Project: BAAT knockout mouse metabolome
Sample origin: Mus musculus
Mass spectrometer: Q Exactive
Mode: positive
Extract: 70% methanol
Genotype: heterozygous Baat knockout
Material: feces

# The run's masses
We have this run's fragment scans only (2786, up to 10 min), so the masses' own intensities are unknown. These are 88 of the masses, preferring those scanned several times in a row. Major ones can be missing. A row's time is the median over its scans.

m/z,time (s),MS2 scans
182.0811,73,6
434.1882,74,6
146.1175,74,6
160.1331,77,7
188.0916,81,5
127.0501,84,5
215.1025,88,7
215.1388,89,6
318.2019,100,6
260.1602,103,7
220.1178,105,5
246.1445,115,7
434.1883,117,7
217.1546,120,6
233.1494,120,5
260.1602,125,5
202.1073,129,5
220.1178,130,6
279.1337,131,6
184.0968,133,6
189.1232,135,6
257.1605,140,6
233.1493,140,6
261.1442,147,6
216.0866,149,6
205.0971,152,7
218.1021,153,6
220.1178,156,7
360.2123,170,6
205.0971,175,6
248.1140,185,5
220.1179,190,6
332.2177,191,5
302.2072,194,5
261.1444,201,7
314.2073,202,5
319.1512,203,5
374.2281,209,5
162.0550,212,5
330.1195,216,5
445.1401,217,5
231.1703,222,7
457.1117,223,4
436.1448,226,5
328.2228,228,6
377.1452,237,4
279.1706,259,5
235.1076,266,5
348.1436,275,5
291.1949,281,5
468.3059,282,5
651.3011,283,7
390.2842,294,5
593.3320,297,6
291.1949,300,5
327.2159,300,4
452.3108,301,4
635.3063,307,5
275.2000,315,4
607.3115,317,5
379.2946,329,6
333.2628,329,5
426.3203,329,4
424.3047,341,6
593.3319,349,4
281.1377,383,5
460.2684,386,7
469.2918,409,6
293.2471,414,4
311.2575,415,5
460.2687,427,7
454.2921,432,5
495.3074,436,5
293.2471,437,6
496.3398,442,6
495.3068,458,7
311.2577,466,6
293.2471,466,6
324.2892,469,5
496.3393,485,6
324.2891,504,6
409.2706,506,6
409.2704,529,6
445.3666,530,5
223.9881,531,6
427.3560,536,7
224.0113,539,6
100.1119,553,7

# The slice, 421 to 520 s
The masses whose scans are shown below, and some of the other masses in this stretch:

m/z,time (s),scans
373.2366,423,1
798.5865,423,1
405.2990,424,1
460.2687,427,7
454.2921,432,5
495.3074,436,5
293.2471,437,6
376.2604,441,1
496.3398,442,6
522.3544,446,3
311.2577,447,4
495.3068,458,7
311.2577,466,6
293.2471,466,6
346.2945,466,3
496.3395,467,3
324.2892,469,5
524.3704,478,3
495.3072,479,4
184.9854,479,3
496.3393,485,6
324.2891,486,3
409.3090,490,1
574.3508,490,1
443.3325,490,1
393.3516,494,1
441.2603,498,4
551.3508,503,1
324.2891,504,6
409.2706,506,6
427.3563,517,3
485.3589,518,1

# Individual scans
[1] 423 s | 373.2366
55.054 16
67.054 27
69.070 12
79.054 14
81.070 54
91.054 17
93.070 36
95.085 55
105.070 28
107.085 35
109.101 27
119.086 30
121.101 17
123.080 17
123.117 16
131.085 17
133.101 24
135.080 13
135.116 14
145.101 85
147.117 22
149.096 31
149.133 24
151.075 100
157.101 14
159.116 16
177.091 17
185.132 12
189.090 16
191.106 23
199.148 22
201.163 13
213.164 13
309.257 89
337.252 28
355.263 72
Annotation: Tentatively 9'-carboxy-gamma-tocotrienol, CC(=CCCC1(C)CCc2cc(O)c(C)c(C)c2O1)CCC=C(C)C(=O)O or a related isomer (C23H32O4, [M+H]+).
Candidates for C23H32O4 [M+H]+, with the chance of each:
- 9'-carboxy-gamma-tocotrienol, CC(=CCCC1(C)CCc2cc(O)c(C)c(C)c2O1)CCC=C(C)C(=O)O (43%)
- COc1cc(C)c2c(c1)CCC(C)(CCC=C(C)CC=CC(C)C(=O)O)O2 (12%)
- COc1cc(C)c2c(c1)CCC(C)(CC(=O)C=C(C)CCC=C(C)CO)O2 (5%)
- none of these (40%)
Peak formulas, by exact mass:
- 55.054: C4H7+
- 67.054: C5H7+
- 69.070: C5H9+
- 79.054: C6H7+
- 81.070: C6H9+
- 91.054: C7H7+
- 93.070: C7H9+
- 95.085: C7H11+
- 105.070: C8H9+
- 107.085: C8H11+
- 109.101: C8H13+
- 119.086: C9H11+
- 121.101: C9H13+
- 123.080: C8H11O+
- 123.117: C9H15+
- 131.085: C10H11+
- 133.101: C10H13+
- 135.080: C9H11O+
- 135.116: C10H15+
- 145.101: C11H13+
- 147.117: C11H15+
- 149.096: C10H13O+
- 149.133: C11H17+
- 151.075: C9H11O2+
- 157.101: C12H13+
- 159.116: C12H15+
- 177.091: C11H13O2+
- 185.132: C14H17+
- 189.090: C12H13O2+
- 191.106: C12H15O2+
- 199.148: C15H19+
- 201.163: C15H21+
- 213.164: C16H21+

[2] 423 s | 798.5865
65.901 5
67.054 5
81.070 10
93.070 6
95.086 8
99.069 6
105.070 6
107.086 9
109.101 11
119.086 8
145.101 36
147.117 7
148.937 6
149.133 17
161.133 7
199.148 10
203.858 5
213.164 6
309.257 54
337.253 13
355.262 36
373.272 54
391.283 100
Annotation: Likely 12-Ketolithocholic acid, CC(CCC(=O)O)C1CCC2C3CCC4CC(O)CCC4(C)C3CC(=O)C12C or a close isomer (C24H38O4, [2M+NH4]+). Likely class: Steroids and steroid derivatives. Another ion of the same compound would help confirm this.
Peak formulas, by exact mass:
- 67.054: C5H7+
- 81.070: C6H9+
- 93.070: C7H9+
- 95.086: C7H11+
- 105.070: C8H9+
- 107.086: C8H11+
- 109.101: C8H13+
- 119.086: C9H11+
- 145.101: C11H13+
- 147.117: C11H15+
- 149.133: C11H17+
- 161.133: C12H17+
- 199.148: C15H19+
- 213.164: C16H21+
- 309.257: C23H33+
- 337.253: C24H33O+
- 355.262: C24H35O2+
- 373.272: C24H37O3+
- 391.283: C24H39O4+

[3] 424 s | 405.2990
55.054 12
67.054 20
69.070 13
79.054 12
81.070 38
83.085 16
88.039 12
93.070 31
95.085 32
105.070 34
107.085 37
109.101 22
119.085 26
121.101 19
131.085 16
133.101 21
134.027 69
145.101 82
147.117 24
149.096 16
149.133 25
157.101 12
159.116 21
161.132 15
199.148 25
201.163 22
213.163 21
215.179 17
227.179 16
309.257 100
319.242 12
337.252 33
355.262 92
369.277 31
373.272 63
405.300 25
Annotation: Likely methyl (3alpha)-3-hydroxy-12-oxocholan-24-oate, COC(=O)CCC(C)C1CCC2C3CCC4CC(O)CCC4(C)C3CC(=O)C12C or a close isomer (C25H40O4, [M+H]+).
Candidates for C25H40O4 [M+H]+, with the chance of each:
- methyl (3alpha)-3-hydroxy-12-oxocholan-24-oate, COC(=O)CCC(C)C1CCC2C3CCC4CC(O)CCC4(C)C3CC(=O)C12C (33%)
- COC1CCC2(C)C(CCC3C2CC(=O)C2(C)C(C(C)CCC(=O)O)CCC32)C1 (8%)
- COC(=O)CCC(C)C1CCC2C3CCC4CCCCC4(C)C3C(O)C(=O)C12C (5%)
- none of these (54%)
Peak formulas, by exact mass:
- 55.054: C4H7+
- 67.054: C5H7+
- 69.070: C5H9+
- 79.054: C6H7+
- 81.070: C6H9+
- 83.085: C6H11+
- 93.070: C7H9+
- 95.085: C7H11+
- 105.070: C8H9+
- 107.085: C8H11+
- 109.101: C8H13+
- 119.085: C9H11+
- 121.101: C9H13+
- 131.085: C10H11+
- 133.101: C10H13+
- 145.101: C11H13+
- 147.117: C11H15+
- 149.096: C10H13O+
- 149.133: C11H17+
- 157.101: C12H13+
- 159.116: C12H15+
- 161.132: C12H17+
- 199.148: C15H19+
- 201.163: C15H21+
- 213.163: C16H21+
- 215.179: C16H23+
- 227.179: C17H23+
- 309.257: C23H33+
- 319.242: C24H31+
- 337.252: C24H33O+
- 355.262: C24H35O2+
- 369.277: C25H37O2+
- 373.272: C24H37O3+
- 405.300: precursor

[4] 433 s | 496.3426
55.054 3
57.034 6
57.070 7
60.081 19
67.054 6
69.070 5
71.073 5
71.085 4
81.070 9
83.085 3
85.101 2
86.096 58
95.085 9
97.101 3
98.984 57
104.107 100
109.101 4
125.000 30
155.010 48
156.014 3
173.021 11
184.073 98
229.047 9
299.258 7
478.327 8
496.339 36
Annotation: Ranked ion formulas (unconfirmed): C26H51NNaO4S+ 0.10. Low-mass fragments fit 104.107 C5H14NO+, 95.085 C7H11+, 86.096 C5H12N+, 81.070 C6H9+, 67.054 C5H7+, 60.081 C3H10N+, 57.070 C4H9+, 57.034 C3H5O+. Possible markers: 104.107 (choline).

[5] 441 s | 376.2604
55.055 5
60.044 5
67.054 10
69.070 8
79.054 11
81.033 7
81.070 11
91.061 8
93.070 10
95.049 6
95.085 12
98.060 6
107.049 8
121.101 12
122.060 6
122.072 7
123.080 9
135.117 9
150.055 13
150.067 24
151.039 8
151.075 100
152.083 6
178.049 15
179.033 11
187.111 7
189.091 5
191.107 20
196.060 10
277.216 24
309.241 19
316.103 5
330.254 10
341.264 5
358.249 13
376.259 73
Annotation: Tentative composition C21H34N3O3+.
Peak formulas, by exact mass:
- 55.055: C4H7+
- 60.044: C2H6NO+
- 67.054: C5H7+
- 69.070: C5H9+
- 79.054: C6H7+
- 81.033: C5H5O+
- 81.070: C6H9+
- 93.070: C7H9+
- 95.049: C6H7O+
- 95.085: C7H11+
- 98.060: C5H8NO+
- 107.049: C7H7O+
- 121.101: C9H13+
- 122.060: C7H8NO+
- 123.080: C8H11O+
- 135.117: C10H15+
- 150.055: C8H8NO2+
- 150.067: C9H10O2+•
- 151.039: C8H7O3+
- 151.075: C9H11O2+
- 178.049: C9H8NO3+
- 187.111: C13H15O+
- 189.091: C12H13O2+
- 191.107: C12H15O2+
- 277.216: C18H29O2+
- 309.241: C19H33O3+
- 330.254: C20H32N3O+
- 358.249: C21H32N3O2+
- 376.259: precursor

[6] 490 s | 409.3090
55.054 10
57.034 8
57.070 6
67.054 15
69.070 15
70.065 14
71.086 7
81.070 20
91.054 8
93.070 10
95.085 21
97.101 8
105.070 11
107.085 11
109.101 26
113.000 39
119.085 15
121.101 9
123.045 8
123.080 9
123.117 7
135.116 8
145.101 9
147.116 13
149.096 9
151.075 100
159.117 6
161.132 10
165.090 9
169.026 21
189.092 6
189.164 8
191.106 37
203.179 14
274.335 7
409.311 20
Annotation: Low-mass fragments fit 161.132 C12H17+, 159.117 C12H15+, 147.116 C11H15+, 145.101 C11H13+, 123.117 C9H15+, 123.080 C8H11O+, 123.045 C7H7O2+, 121.101 C9H13+, 119.085 C9H11+, 109.101 C8H13+, 107.085 C8H11+, 105.070 C8H9+, 97.101 C7H13+, 95.085 C7H11+, 93.070 C7H9+, 91.054 C7H7+, 81.070 C6H9+, 71.086 C5H11+, 70.065 C4H8N+, 69.070 C5H9+, 67.054 C5H7+, 57.070 C4H9+, 57.034 C3H5O+, 55.054 C4H7+.

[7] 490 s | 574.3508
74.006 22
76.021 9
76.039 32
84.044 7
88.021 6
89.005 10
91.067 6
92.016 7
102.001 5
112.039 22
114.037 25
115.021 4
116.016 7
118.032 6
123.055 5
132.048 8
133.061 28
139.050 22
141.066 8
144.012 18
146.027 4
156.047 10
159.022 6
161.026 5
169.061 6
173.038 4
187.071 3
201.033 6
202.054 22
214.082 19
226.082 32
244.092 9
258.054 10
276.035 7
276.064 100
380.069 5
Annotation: Low-mass fragments fit 169.061 C7H9N2O3+, 141.066 C6H9N2O2+, 139.050 C6H7N2O2+, 112.039 C5H6NO2+, 84.044 C4H6NO+, 76.039 C2H6NO2+.

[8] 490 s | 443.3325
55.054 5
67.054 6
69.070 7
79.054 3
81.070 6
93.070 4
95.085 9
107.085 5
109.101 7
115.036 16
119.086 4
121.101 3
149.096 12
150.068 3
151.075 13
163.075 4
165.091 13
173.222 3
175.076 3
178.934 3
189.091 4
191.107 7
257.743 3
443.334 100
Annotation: Low-mass fragments fit 165.091 C10H13O2+, 149.096 C10H13O+, 121.101 C9H13+, 119.086 C9H11+, 109.101 C8H13+, 107.085 C8H11+, 95.085 C7H11+, 93.070 C7H9+, 81.070 C6H9+, 79.054 C6H7+, 69.070 C5H9+, 67.054 C5H7+, 55.054 C4H7+.

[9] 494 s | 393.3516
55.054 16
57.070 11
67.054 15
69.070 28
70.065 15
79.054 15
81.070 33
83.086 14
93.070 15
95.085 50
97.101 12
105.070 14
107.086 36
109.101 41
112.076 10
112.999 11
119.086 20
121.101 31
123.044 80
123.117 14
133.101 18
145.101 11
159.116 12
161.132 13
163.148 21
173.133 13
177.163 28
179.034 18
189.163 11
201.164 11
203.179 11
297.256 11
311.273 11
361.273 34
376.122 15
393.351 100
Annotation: Low-mass fragments fit 163.148 C12H19+, 161.132 C12H17+, 145.101 C11H13+, 133.101 C10H13+, 123.117 C9H15+, 123.044 C7H7O2+, 121.101 C9H13+, 119.086 C9H11+, 112.076 C6H10NO+, 109.101 C8H13+, 107.086 C8H11+, 105.070 C8H9+, 97.101 C7H13+, 95.085 C7H11+, 93.070 C7H9+, 83.086 C6H11+, 81.070 C6H9+, 79.054 C6H7+, 70.065 C4H8N+, 69.070 C5H9+, 67.054 C5H7+, 57.070 C4H9+, 55.054 C4H7+. Possible markers: 70.065 (proline immonium).

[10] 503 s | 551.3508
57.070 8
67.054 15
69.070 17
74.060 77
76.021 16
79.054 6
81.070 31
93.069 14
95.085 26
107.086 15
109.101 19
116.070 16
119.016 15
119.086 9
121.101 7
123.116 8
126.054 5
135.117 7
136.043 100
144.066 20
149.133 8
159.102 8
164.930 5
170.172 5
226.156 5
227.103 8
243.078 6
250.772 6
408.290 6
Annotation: Tentative composition C30H51N2O5S+.
Peak formulas, by exact mass:
- 57.070: C4H9+
- 67.054: C5H7+
- 69.070: C5H9+
- 74.060: C3H8NO+
- 76.021: C2H6NS+
- 79.054: C6H7+
- 81.070: C6H9+
- 93.069: C7H9+
- 95.085: C7H11+
- 107.086: C8H11+
- 109.101: C8H13+
- 116.070: C5H10NO2+
- 119.016: C4H7O2S+
- 119.086: C9H11+
- 121.101: C9H13+
- 123.116: C9H15+
- 126.054: C6H8NO2+
- 135.117: C10H15+
- 136.043: C4H10NO2S+
- 144.066: C6H10NO3+
- 149.133: C11H17+
- 159.102: C8H15O3+
- 227.103: C10H15N2O4+
- 408.290: C27H38NO2+

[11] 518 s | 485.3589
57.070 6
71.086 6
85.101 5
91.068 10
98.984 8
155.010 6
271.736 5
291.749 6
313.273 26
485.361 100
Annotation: Low-mass fragments fit 85.101 C6H13+, 71.086 C5H11+, 57.070 C4H9+.

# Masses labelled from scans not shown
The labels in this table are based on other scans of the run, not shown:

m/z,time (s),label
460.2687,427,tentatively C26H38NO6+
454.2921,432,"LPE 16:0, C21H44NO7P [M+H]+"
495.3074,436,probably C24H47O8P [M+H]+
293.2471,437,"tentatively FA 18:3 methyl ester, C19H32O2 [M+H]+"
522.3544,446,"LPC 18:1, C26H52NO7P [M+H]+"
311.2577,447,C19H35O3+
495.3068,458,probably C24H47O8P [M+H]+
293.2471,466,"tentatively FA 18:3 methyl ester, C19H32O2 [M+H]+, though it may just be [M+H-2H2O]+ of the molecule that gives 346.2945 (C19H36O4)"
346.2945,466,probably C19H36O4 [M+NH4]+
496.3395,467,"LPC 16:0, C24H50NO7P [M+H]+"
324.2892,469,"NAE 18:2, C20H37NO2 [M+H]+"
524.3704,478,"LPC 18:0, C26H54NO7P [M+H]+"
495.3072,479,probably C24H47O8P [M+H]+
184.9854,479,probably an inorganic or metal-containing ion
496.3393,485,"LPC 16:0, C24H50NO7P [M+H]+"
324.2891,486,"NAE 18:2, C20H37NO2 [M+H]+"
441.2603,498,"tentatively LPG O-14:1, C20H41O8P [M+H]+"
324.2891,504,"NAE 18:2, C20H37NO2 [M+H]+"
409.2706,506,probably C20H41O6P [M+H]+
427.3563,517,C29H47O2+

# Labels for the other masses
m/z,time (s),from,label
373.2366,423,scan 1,"tentatively 9'-carboxy-gamma-tocotrienol or an isomer, C23H32O4 [M+H]+"
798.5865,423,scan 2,"likely 12-Ketolithocholic acid or an isomer, C24H38O4 [2M+NH4]+"
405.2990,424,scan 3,"likely methyl (3alpha)-3-hydroxy-12-oxocholan-24-oate or an isomer, C25H40O4 [M+H]+"
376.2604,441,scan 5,tentatively C21H34N3O3+
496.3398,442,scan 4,unknown
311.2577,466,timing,probably [M+H-H2O]+ of the molecule that gives 346.2945 (C19H36O4)
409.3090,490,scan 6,unknown
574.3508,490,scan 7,unknown
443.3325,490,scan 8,unknown
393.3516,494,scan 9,unknown
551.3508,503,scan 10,tentatively C30H51N2O5S+
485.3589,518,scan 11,unknown

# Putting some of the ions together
- At 466 s, 2 masses probably come from one molecule, C19H36O4: 346.2945 [M+NH4]+ and 311.2577 [M+H-H2O]+.